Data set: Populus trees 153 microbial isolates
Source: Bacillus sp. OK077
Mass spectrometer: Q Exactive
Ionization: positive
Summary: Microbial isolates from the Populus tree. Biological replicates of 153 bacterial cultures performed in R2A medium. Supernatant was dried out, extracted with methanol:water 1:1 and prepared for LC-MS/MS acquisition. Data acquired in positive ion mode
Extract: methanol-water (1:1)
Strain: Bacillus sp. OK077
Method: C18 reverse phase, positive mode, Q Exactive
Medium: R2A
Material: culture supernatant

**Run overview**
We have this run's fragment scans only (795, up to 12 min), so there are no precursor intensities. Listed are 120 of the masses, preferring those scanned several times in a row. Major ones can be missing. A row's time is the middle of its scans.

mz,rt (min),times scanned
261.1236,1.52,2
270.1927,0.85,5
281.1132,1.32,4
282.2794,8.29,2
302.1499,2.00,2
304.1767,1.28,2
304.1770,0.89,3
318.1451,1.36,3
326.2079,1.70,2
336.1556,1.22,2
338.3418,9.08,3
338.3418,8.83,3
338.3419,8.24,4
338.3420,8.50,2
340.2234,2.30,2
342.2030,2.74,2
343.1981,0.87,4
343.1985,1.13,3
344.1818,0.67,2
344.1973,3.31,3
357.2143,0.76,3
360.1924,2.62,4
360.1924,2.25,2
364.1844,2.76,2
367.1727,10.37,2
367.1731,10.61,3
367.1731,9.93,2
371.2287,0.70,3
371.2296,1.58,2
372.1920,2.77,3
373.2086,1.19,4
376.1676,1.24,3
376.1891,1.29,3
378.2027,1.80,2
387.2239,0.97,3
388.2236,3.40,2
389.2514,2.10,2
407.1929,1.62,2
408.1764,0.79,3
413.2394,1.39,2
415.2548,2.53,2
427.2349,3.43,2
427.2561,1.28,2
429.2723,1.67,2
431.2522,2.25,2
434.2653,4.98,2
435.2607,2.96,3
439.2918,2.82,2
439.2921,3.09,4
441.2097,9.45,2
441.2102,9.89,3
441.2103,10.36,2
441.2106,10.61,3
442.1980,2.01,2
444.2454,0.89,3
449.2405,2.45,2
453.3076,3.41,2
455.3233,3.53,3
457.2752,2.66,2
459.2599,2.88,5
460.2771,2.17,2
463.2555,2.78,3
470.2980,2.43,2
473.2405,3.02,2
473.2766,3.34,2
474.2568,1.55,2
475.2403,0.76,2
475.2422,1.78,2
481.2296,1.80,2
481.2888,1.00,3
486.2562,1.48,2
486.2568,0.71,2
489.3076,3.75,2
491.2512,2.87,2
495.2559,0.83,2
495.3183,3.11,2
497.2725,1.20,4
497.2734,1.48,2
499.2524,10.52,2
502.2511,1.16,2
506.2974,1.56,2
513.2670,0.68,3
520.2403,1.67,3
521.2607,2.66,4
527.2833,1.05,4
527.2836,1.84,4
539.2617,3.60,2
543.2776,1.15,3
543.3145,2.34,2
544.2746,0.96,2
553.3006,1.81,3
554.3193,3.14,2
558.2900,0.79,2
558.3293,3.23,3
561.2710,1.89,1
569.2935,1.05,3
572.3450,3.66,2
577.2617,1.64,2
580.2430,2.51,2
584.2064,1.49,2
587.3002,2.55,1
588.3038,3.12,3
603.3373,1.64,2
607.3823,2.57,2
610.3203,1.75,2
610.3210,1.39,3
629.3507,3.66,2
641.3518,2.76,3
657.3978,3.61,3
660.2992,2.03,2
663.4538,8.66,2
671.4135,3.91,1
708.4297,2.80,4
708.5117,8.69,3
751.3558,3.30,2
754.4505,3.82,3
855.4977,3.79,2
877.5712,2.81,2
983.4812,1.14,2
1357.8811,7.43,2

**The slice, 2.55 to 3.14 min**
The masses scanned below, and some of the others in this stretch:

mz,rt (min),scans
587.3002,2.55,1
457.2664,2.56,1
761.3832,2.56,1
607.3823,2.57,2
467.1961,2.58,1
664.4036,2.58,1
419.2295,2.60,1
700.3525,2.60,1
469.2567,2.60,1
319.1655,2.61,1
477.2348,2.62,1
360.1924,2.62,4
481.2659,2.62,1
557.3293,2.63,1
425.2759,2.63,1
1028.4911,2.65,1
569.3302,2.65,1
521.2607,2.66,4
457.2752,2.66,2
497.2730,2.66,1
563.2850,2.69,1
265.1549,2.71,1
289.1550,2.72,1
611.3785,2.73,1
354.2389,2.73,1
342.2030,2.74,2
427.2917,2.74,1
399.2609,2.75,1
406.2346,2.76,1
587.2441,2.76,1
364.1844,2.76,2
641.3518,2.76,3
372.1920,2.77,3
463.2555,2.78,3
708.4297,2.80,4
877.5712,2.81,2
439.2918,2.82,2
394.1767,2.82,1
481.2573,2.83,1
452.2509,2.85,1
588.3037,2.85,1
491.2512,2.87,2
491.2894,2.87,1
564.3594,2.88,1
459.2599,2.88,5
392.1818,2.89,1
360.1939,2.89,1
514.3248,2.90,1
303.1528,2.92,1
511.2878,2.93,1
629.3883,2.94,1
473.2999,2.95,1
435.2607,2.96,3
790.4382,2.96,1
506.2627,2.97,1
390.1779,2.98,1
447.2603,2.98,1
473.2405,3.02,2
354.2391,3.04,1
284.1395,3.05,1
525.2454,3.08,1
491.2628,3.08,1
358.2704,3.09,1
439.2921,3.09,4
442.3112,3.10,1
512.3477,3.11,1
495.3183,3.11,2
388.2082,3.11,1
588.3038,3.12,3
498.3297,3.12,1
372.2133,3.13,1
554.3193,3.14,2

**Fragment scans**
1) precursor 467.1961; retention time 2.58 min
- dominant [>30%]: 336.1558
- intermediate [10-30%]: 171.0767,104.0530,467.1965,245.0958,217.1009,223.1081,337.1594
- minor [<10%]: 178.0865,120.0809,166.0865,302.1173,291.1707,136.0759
Ion C21H31N4O6S+, likely [M+H]+ of C21H30N4O6S; structure open. (p = 1.00). Likely class: Carboxylic acids and derivatives.
Peak formulas, by exact mass:
  104.0530 C4H10NS+
  136.0759 C8H10NO+
  166.0865 C9H12NO2+
  171.0767 C7H11N2O3+
  178.0865 C10H12NO2+
  223.1081 C11H15N2O3+
  291.1707 C16H23N2O3+
  336.1558 C16H22N3O5+
  467.1965 C21H31N4O6S+ precursor
Candidates for C21H30N4O6S [M+H]+, with the chance of each:
  CSCCC(N)C(=O)N1CC(O)CC1C(=O)NCC(=O)NC(Cc1ccccc1)C(=O)O (in silico) 0.17
  none of these 0.83

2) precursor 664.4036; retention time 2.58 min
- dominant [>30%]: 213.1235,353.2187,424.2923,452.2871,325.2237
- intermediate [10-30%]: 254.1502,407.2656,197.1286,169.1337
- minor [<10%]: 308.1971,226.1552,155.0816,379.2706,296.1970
Ion C32H54N7O8+, likely [M+H]+ of C32H53N7O8; structure open. (p = 0.97).
Peak formulas, by exact mass:
  155.0816 C7H11N2O2+
  169.1337 C9H17N2O+
  197.1286 C10H17N2O2+
  213.1235 C10H17N2O3+
  226.1552 C11H20N3O2+
  254.1502 C12H20N3O3+
  296.1970 C15H26N3O3+
  308.1971 C16H26N3O3+
  452.2871 C22H38N5O5+

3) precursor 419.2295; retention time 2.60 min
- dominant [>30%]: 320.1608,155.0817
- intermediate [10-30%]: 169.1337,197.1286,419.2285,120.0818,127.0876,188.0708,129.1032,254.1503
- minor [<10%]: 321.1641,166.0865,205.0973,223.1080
Ion C21H31N4O5+, likely [M+H]+ of C21H30N4O5; structure open. (p = 0.90). Likely class: Polypeptides.
Peak formulas, by exact mass:
  127.0876 C6H11N2O+
  155.0817 C7H11N2O2+
  166.0865 C9H12NO2+
  169.1337 C9H17N2O+
  188.0708 C11H10NO2+
  197.1286 C10H17N2O2+
  205.0973 C11H13N2O2+
  223.1080 C11H15N2O3+
  254.1503 C12H20N3O3+
  320.1608 C16H22N3O4+ loss of C5H9NO
  419.2285 C21H31N4O5+ precursor

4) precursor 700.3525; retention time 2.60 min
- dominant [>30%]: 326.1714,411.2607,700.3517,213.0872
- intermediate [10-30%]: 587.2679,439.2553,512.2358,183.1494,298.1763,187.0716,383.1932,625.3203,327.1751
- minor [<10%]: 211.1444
Precursor loses C2H5NO2 to 625.3203.

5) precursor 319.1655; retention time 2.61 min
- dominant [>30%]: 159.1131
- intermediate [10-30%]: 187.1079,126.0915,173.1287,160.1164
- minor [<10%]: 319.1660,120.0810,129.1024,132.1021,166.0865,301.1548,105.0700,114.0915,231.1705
Ion C17H23N2O4+, likely [M+H]+ of C17H22N2O4; structure open. (p = 0.96). Likely class: Carboxylic acids and derivatives.
Peak formulas, by exact mass:
  126.0915 C7H12NO+
  132.1021 C6H14NO2+
  159.1131 C7H15N2O2+
  166.0865 C9H12NO2+
  173.1287 C8H17N2O2+
  187.1079 C8H15N2O3+
  301.1548 C17H21N2O3+ loss of H2O
  319.1660 C17H23N2O4+ precursor
Candidates for C17H22N2O4 [M+H]+, with the chance of each:
  CCC(=O)NC(Cc1ccccc1)C(=O)N1CCCC1C(=O)O (in silico) 0.12
  CC(=O)N1CCCC(C(=O)NC(Cc2ccccc2)C(=O)O)C1 0.04
  CC(NC(=O)CCc1ccccc1)C(=O)N1CCCC1C(=O)O 0.03
  none of these 0.81

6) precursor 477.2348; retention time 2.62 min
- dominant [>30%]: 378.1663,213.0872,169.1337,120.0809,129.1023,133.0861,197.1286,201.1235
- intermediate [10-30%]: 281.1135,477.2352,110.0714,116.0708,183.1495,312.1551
Ion C23H33N4O7+, likely [M+H]+ of C23H32N4O7; structure open. (p = 0.77).
Peak formulas, by exact mass:
  110.0714 C5H8N3+
  116.0708 C5H10NO2+
  133.0861 C6H13O3+
  169.1337 C9H17N2O+
  183.1495 C10H19N2O+
  197.1286 C10H17N2O2+
  201.1235 C9H17N2O3+
  213.0872 C9H13N2O4+
  281.1135 C13H17N2O5+
  312.1551 C14H22N3O5+
  378.1663 C18H24N3O6+ loss of C5H9NO
  477.2352 C23H33N4O7+ precursor
Candidates for C23H32N4O7 [M+H]+, with the chance of each:
  CC(C)C(N)C(=O)N1CCCC1C(=O)NC(CC(=O)O)C(=O)NC(Cc1ccccc1)C(=O)O (in silico) 0.08
  CC(C)C(N)C(=O)N1CCCC1C(=O)NC(Cc1ccccc1)C(=O)NC(CC(=O)O)C(=O)O (in silico) 0.03
  none of these 0.89

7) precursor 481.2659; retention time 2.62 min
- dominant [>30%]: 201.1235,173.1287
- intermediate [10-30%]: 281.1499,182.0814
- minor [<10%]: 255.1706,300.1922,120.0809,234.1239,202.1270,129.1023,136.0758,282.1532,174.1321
Ion C23H37N4O7+, likely [M+H]+ of C23H36N4O7; structure open. (p = 1.00). Likely class: Polypeptides.
Peak formulas, by exact mass:
  173.1287 C8H17N2O2+
  182.0814 C9H12NO3+
  201.1235 C9H17N2O3+
  234.1239 C12H16N3O2+
  255.1706 C13H23N2O3+
  281.1499 C14H21N2O4+
  300.1922 C14H26N3O4+
Candidates for C23H36N4O7 [M+H]+, with the chance of each:
  CCC(C)C(NC(=O)C(N)CO)C(=O)NC(C(=O)NC(Cc1ccc(O)cc1)C(=O)O)C(C)C (in silico) 0.06
  CC(C)CC(NC(=O)C(N)CO)C(=O)NC(C(=O)NC(Cc1ccc(O)cc1)C(=O)O)C(C)C (in silico) 0.04
  none of these 0.90

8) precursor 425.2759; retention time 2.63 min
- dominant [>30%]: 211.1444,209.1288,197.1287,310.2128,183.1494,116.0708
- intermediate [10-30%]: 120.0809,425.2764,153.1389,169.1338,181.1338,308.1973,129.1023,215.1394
Ion C21H37N4O5+, likely [M+H]+ of C21H36N4O5; structure open. (p = 1.00).
Peak formulas, by exact mass:
  116.0708 C5H10NO2+
  153.1389 C9H17N2+
  169.1338 C9H17N2O+
  181.1338 C10H17N2O+
  183.1494 C10H19N2O+
  197.1287 C10H17N2O2+
  209.1288 C11H17N2O2+
  211.1444 C11H19N2O2+
  215.1394 C10H19N2O3+
  308.1973 C16H26N3O3+
  310.2128 C16H28N3O3+
  425.2764 C21H37N4O5+ precursor

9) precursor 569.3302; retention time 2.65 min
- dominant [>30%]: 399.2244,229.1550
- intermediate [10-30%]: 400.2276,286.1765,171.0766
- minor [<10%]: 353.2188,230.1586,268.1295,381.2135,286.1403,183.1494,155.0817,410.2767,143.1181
Ion C26H45N6O8+, likely [M+H]+ of C26H44N6O8; structure open. (p = 0.93).
Peak formulas, by exact mass:
  171.0766 C7H11N2O3+
  183.1494 C10H19N2O+
  229.1550 C11H21N2O3+
  268.1295 C12H18N3O4+
  286.1403 C12H20N3O5+
  286.1765 C13H24N3O4+
  353.2188 C17H29N4O4+
  381.2135 C18H29N4O5+
  399.2244 C18H31N4O6+

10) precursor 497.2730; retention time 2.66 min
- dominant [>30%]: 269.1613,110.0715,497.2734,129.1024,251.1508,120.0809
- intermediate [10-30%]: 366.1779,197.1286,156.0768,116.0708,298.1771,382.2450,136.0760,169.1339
Ion C22H37N6O7+, likely [M+H]+ of C22H36N6O7; structure open. (p = 0.94). Likely class: Polypeptides.
Peak formulas, by exact mass:
  110.0715 C5H8N3+
  116.0708 C5H10NO2+
  136.0760 C8H10NO+
  156.0768 C6H10N3O2+
  169.1339 C9H17N2O+
  197.1286 C10H17N2O2+
  251.1508 C12H19N4O2+
  269.1613 C12H21N4O3+
  298.1771 C14H24N3O4+
  366.1779 C16H24N5O5+
  382.2450 C18H32N5O4+
  497.2734 C22H37N6O7+ precursor

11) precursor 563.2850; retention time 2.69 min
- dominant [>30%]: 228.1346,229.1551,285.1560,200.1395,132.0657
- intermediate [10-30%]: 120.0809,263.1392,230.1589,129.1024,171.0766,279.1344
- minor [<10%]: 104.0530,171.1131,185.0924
By mass alone: 171.1131 C8H15N2O2+, 171.0766 C7H11N2O3+, 132.0657 C5H10NO3+.

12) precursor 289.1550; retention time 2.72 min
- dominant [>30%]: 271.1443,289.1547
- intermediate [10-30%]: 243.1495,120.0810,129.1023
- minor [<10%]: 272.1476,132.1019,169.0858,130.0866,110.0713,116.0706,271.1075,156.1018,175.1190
Ion C16H21N2O3+, likely [M+H]+ of C16H20N2O3; structure open. (p = 0.83).
Peak formulas, by exact mass:
  116.0706 C5H10NO2+
  130.0866 C6H12NO2+
  132.1019 C6H14NO2+
  156.1018 C8H14NO2+
  169.0858 C9H13O3+
  243.1495 C15H19N2O+ loss of CH2O2
  271.1443 C16H19N2O2+ loss of H2O
  289.1547 C16H21N2O3+ precursor
Candidates for C16H20N2O3 [M+H]+, with the chance of each:
  Indole-3-acetyl-L-leucine, CC(C)CC(NC(=O)Cc1c[nH]c2ccccc12)C(=O)O 0.07
  Indole-3-acetyl-L-isoleucine, CCC(C)C(NC(=O)Cc1c[nH]c2ccccc12)C(=O)O 0.06
  none of these 0.87

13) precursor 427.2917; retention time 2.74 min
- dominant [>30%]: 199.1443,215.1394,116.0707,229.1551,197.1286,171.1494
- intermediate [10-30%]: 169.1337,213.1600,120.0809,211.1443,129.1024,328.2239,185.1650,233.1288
Ion C21H39N4O5+, likely [M+H]+ of C21H38N4O5; structure open. (p = 0.99).
Peak formulas, by exact mass:
  116.0707 C5H10NO2+
  169.1337 C9H17N2O+
  171.1494 C9H19N2O+
  185.1650 C10H21N2O+
  197.1286 C10H17N2O2+
  199.1443 C10H19N2O2+
  211.1443 C11H19N2O2+
  213.1600 C11H21N2O2+
  215.1394 C10H19N2O3+
  229.1551 C11H21N2O3+
  233.1288 C13H17N2O2+
  328.2239 C16H30N3O4+ loss of C5H9NO

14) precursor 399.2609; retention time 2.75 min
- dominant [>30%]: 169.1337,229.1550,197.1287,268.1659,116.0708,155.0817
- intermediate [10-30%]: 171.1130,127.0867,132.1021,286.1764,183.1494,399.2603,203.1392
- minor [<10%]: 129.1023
Ion C19H35N4O5+, likely [M+H]+ of C19H34N4O5; structure open. (p = 0.95). Likely class: Polypeptides.
Peak formulas, by exact mass:
  116.0708 C5H10NO2+
  127.0867 C6H11N2O+
  132.1021 C6H14NO2+
  155.0817 C7H11N2O2+
  169.1337 C9H17N2O+
  171.1130 C8H15N2O2+
  183.1494 C10H19N2O+
  197.1287 C10H17N2O2+
  203.1392 C9H19N2O3+
  229.1550 C11H21N2O3+
  268.1659 C13H22N3O3+
  286.1764 C13H24N3O4+
  399.2603 C19H35N4O5+ precursor

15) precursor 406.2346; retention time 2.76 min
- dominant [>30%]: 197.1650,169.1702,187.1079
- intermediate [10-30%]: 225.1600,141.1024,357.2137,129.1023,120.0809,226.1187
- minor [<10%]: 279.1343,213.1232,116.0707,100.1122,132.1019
Ion C21H32N3O5+, likely [M+H]+ of C21H31N3O5; structure open. (p = 0.91).
Peak formulas, by exact mass:
  100.1122 C6H14N+
  116.0707 C5H10NO2+
  132.1019 C6H14NO2+
  141.1024 C7H13N2O+
  169.1702 C10H21N2+
  187.1079 C8H15N2O3+
  197.1650 C11H21N2O+
  213.1232 C10H17N2O3+
  225.1600 C12H21N2O2+
  226.1187 C10H16N3O3+
  279.1343 C14H19N2O4+

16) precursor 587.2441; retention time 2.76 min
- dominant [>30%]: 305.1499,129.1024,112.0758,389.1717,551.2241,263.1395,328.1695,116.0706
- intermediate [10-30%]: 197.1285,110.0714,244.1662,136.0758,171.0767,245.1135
Ion C26H39N2O13+, likely [M+H]+ of C26H38N2O13; structure open. (p = 0.87).
Peak formulas, by exact mass:
  112.0758 C6H10NO+
  116.0706 C5H10NO2+
  136.0758 C8H10NO+
  171.0767 C7H11N2O3+
  197.1285 C10H17N2O2+
  245.1135 C10H17N2O5+
  263.1395 C14H19N2O3+
  305.1499 C16H21N2O4+
  328.1695 C23H22NO+
  389.1717 C20H25N2O6+
  551.2241 C26H35N2O11+ loss of 2 H2O

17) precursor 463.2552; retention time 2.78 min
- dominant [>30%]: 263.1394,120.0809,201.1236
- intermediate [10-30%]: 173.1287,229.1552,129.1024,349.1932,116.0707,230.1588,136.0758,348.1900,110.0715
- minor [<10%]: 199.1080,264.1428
Ion C23H35N4O6+, likely [M+H]+ of C23H34N4O6; structure open. (p = 0.99).
Peak formulas, by exact mass:
  110.0715 C5H8N3+
  116.0707 C5H10NO2+
  136.0758 C8H10NO+
  173.1287 C8H17N2O2+
  199.1080 C9H15N2O3+
  201.1236 C9H17N2O3+
  229.1552 C11H21N2O3+
  263.1394 C14H19N2O3+

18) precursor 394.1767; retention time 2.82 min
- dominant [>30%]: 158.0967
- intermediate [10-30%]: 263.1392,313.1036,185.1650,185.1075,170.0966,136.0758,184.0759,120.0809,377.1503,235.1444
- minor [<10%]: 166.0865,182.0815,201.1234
Ion C22H24N3O4+, likely [M+H]+ of C22H23N3O4; structure open. (p = 0.96).
Peak formulas, by exact mass:
  136.0758 C8H10NO+
  158.0967 C11H12N+
  166.0865 C9H12NO2+
  170.0966 C12H12N+
  182.0815 C9H12NO3+
  184.0759 C12H10NO+
  185.1075 C12H13N2+
  201.1234 C9H17N2O3+
  235.1444 C13H19N2O2+
  263.1392 C14H19N2O3+
  377.1503 C22H21N2O4+ loss of NH3
Candidates for C22H23N3O4 [M+H]+, with the chance of each:
  CC1NC(C(=O)NC(Cc2ccc(O)cc2)C(=O)O)Cc2c1[nH]c1ccccc21 (in silico) 0.16
  none of these 0.84

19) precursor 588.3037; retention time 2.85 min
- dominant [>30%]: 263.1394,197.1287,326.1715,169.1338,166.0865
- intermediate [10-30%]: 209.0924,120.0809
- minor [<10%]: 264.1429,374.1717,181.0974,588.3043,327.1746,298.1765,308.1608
[M+H]+ of C29H41N5O8; probably CC(C)C(NC(=O)C1CCCN1)C(=O)NC(CCC(=O)O)C(=O)N1CCCC1C(=O)NC(Cc1ccccc1)C(=O)O or a near isomer. (p = 0.80). Likely class: Polypeptides.
Peak formulas, by exact mass:
  166.0865 C9H12NO2+
  169.1338 C9H17N2O+
  181.0974 C9H13N2O2+
  197.1287 C10H17N2O2+
  209.0924 C10H13N2O3+
  263.1394 C14H19N2O3+
  298.1765 C14H24N3O4+
  308.1608 C15H22N3O4+
  326.1715 C15H24N3O5+
  374.1717 C19H24N3O5+
  588.3043 C29H42N5O8+ precursor

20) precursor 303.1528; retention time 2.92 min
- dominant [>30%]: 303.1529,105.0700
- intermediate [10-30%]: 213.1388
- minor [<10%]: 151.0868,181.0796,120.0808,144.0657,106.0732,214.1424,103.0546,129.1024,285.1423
Formula candidates: C17H23N2OS+ 0.82. If right, neutral C17H22N2OS, [M+H]+. Under C17H23N2OS+: peaks explained: 213.1388 C14H17N2+, 181.0796 C9H13N2S+, 151.0868 C8H11N2O+, 105.0700 C8H9+.

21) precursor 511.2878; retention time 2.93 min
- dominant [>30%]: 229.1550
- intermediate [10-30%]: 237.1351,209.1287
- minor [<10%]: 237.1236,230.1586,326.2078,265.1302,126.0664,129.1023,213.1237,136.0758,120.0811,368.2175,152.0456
Best ion formula, uncertain: C23H39N6O7+. Another ion of the same compound would help confirm this. (p = 0.69).
Peak formulas, by exact mass:
  126.0664 C5H8N3O+
  209.1287 C11H17N2O2+
  229.1550 C11H21N2O3+
  237.1236 C12H17N2O3+
  237.1351 C11H17N4O2+
  265.1302 C12H17N4O3+
  326.2078 C16H28N3O4+

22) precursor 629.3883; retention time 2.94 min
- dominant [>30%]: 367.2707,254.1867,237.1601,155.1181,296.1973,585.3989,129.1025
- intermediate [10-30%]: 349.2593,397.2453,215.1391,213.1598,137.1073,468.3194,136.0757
Formula candidates: C29H53N6O9+ 0.14. Precursor loses CO2 to 585.3989. By mass alone: 155.1181 C8H15N2O+, 137.1073 C8H13N2+, 136.0757 C8H10NO+.

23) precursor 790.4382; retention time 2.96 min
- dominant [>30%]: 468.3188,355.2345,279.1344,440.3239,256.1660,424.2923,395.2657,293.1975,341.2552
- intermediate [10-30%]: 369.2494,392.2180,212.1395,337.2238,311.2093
Unassigned.

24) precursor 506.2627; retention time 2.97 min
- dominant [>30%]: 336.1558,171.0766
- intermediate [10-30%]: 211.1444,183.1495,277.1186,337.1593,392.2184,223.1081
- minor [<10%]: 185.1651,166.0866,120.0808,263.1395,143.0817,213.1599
By mass alone: 171.0766 C7H11N2O3+, 143.0817 C6H11N2O2+.

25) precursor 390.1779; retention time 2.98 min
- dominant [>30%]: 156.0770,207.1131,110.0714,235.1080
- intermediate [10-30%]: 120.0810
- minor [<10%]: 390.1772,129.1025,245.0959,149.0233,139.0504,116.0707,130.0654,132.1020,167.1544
[M+H]+ of C18H23N5O5; a weak lead is NC(CO)C(=O)NC(Cc1ccccc1)C(=O)NC(Cc1cnc[nH]1)C(=O)O or something close to it. (p = 0.51). Likely class: Polypeptides.
Peak formulas, by exact mass:
  110.0714 C5H8N3+
  116.0707 C5H10NO2+
  130.0654 C9H8N+
  132.1020 C6H14NO2+
  139.0504 C6H7N2O2+
  149.0233 C8H5O3+
  156.0770 C6H10N3O2+
  207.1131 C11H15N2O2+
  235.1080 C12H15N2O3+
  390.1772 C18H24N5O5+ precursor
Candidates for C18H23N5O5 [M+H]+, with the chance of each:
  NC(CO)C(=O)NC(Cc1ccccc1)C(=O)NC(Cc1cnc[nH]1)C(=O)O 0.18
  none of these 0.82

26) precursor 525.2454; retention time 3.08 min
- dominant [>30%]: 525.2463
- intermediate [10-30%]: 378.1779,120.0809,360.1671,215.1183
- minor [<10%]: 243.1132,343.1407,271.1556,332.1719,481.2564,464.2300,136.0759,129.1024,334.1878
Ion C26H33N6O6+, likely [M+H]+ of C26H32N6O6; structure open. (p = 0.83).
Peak formulas, by exact mass:
  136.0759 C8H10NO+
  215.1183 C13H15N2O+
  243.1132 C14H15N2O2+
  271.1556 C15H19N4O+
  332.1719 C16H22N5O3+
  334.1878 C16H24N5O3+
  343.1407 C17H19N4O4+
  360.1671 C17H22N5O4+
  378.1779 C17H24N5O5+
  464.2300 C25H30N5O4+ loss of CH3NO2
  481.2564 C25H33N6O4+ loss of CO2
  525.2463 C26H33N6O6+ precursor

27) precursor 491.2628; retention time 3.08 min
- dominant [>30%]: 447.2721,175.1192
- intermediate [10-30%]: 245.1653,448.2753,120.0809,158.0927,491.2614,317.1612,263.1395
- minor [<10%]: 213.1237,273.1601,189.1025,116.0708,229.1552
Ion C23H35N6O6+, likely [M+H]+ of C23H34N6O6; structure open. (p = 0.90).
Peak formulas, by exact mass:
  116.0708 C5H10NO2+
  158.0927 C6H12N3O2+
  175.1192 C6H15N4O2+
  189.1025 C11H13N2O+
  213.1237 C10H17N2O3+
  229.1552 C11H21N2O3+
  245.1653 C15H21N2O+
  263.1395 C14H19N2O3+
  273.1601 C16H21N2O2+
  317.1612 C16H21N4O3+
  447.2721 C22H35N6O4+ loss of CO2
  491.2614 C23H35N6O6+ precursor

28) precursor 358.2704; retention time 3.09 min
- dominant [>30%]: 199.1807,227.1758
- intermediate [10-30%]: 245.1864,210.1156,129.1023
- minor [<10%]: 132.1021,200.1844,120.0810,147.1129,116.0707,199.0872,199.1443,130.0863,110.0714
Ion C18H36N3O4+, likely [M+H]+ of C18H35N3O4; structure open. (p = 0.95).
Peak formulas, by exact mass:
  116.0707 C5H10NO2+
  132.1021 C6H14NO2+
  147.1129 C6H15N2O2+
  199.1807 C11H23N2O+
  227.1758 C12H23N2O2+
  245.1864 C12H25N2O3+
Candidates for C18H35N3O4 [M+H]+, with the chance of each:
  Leu-leu-leu, CC(C)CC(N)C(=O)NC(CC(C)C)C(=O)NC(CC(C)C)C(=O)O 0.17
  Ile-Ile-Ile, CCC(C)C(N)C(=O)NC(C(=O)NC(C(=O)O)C(C)CC)C(C)CC 0.03
  none of these 0.80

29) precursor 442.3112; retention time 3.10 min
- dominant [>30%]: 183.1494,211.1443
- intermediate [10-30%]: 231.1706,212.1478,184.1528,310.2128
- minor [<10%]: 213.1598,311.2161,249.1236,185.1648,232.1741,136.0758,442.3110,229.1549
Best ion formula, uncertain: C22H41N4O5+. The selected precursor is its M+1 isotope peak. (p = 0.51)

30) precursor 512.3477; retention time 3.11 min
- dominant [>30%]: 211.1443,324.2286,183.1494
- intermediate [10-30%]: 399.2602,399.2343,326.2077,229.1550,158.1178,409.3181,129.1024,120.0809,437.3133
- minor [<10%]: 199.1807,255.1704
By mass alone: 158.1178 C8H16NO2+.

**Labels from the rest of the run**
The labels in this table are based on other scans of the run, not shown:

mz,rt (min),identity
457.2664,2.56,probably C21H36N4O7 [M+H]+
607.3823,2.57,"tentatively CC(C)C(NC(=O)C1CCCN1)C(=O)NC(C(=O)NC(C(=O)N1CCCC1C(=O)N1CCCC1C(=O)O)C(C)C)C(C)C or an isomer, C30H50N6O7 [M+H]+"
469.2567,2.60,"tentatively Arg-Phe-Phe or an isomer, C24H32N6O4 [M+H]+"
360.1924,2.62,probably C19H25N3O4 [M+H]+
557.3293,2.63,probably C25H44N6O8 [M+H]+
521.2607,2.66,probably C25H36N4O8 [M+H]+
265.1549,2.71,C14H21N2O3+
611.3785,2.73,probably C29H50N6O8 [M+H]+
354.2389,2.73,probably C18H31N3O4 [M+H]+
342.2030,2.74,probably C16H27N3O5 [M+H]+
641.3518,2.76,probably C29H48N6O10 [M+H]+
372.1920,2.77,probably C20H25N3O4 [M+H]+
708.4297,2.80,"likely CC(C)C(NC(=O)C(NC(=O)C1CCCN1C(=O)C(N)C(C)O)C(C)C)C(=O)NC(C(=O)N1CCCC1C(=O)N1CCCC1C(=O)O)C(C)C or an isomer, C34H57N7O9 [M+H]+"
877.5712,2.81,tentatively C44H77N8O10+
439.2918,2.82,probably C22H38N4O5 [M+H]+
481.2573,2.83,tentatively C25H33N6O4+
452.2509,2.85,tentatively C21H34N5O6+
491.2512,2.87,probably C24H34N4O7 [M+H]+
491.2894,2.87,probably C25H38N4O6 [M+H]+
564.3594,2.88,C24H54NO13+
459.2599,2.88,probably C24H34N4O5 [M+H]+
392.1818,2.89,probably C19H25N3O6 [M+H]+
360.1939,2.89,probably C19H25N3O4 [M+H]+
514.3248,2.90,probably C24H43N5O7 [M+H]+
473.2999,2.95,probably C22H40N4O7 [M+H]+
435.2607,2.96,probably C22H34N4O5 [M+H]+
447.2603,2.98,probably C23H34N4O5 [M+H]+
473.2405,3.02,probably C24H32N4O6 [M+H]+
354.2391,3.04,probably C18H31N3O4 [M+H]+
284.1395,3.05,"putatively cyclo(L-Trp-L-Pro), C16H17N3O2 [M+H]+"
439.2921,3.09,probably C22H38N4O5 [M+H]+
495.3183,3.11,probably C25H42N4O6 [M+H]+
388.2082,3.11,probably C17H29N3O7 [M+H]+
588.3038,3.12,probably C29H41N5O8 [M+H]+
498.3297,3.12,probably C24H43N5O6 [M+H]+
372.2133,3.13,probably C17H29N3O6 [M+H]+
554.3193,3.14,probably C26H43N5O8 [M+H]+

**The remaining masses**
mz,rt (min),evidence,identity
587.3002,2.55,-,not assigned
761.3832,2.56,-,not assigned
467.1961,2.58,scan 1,probably C21H30N4O6S [M+H]+
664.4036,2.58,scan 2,probably C32H53N7O8 [M+H]+
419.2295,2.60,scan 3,probably C21H30N4O5 [M+H]+
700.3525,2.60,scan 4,not assigned
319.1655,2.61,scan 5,probably C17H22N2O4 [M+H]+
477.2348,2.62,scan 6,probably C23H32N4O7 [M+H]+
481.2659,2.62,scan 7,probably C23H36N4O7 [M+H]+
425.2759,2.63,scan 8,probably C21H36N4O5 [M+H]+
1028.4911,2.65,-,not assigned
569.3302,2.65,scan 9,probably C26H44N6O8 [M+H]+
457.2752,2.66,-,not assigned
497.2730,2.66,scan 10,probably C22H36N6O7 [M+H]+
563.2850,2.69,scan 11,not assigned
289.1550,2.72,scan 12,probably C16H20N2O3 [M+H]+
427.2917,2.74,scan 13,probably C21H38N4O5 [M+H]+
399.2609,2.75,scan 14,probably C19H34N4O5 [M+H]+
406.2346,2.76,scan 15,probably C21H31N3O5 [M+H]+
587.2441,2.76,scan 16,probably C26H38N2O13 [M+H]+
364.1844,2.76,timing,probably [M+Na]+ of the molecule that gives 342.2030 (C16H27N3O5)
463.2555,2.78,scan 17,probably C23H34N4O6 [M+H]+
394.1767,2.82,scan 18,probably C22H23N3O4 [M+H]+
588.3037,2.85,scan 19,"likely CC(C)C(NC(=O)C1CCCN1)C(=O)NC(CCC(=O)O)C(=O)N1CCCC1C(=O)NC(Cc1ccccc1)C(=O)O or an isomer, C29H41N5O8 [M+H]+"
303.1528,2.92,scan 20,not assigned
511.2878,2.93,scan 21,tentatively C23H39N6O7+
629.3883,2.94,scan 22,not assigned
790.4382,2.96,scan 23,not assigned
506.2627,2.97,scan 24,not assigned
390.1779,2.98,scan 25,"tentatively NC(CO)C(=O)NC(Cc1ccccc1)C(=O)NC(Cc1cnc[nH]1)C(=O)O or an isomer, C18H23N5O5 [M+H]+"
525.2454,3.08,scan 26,probably C26H32N6O6 [M+H]+
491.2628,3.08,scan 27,probably C23H34N6O6 [M+H]+
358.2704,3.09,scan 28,probably C18H35N3O4 [M+H]+
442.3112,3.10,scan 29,perhaps an isotope peak of C22H41N4O5+
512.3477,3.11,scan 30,not assigned

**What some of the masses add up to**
- At 2.74 min, 2 masses probably come from one molecule, C16H27N3O5: 342.2030 [M+H]+ and 364.1844 [M+Na]+.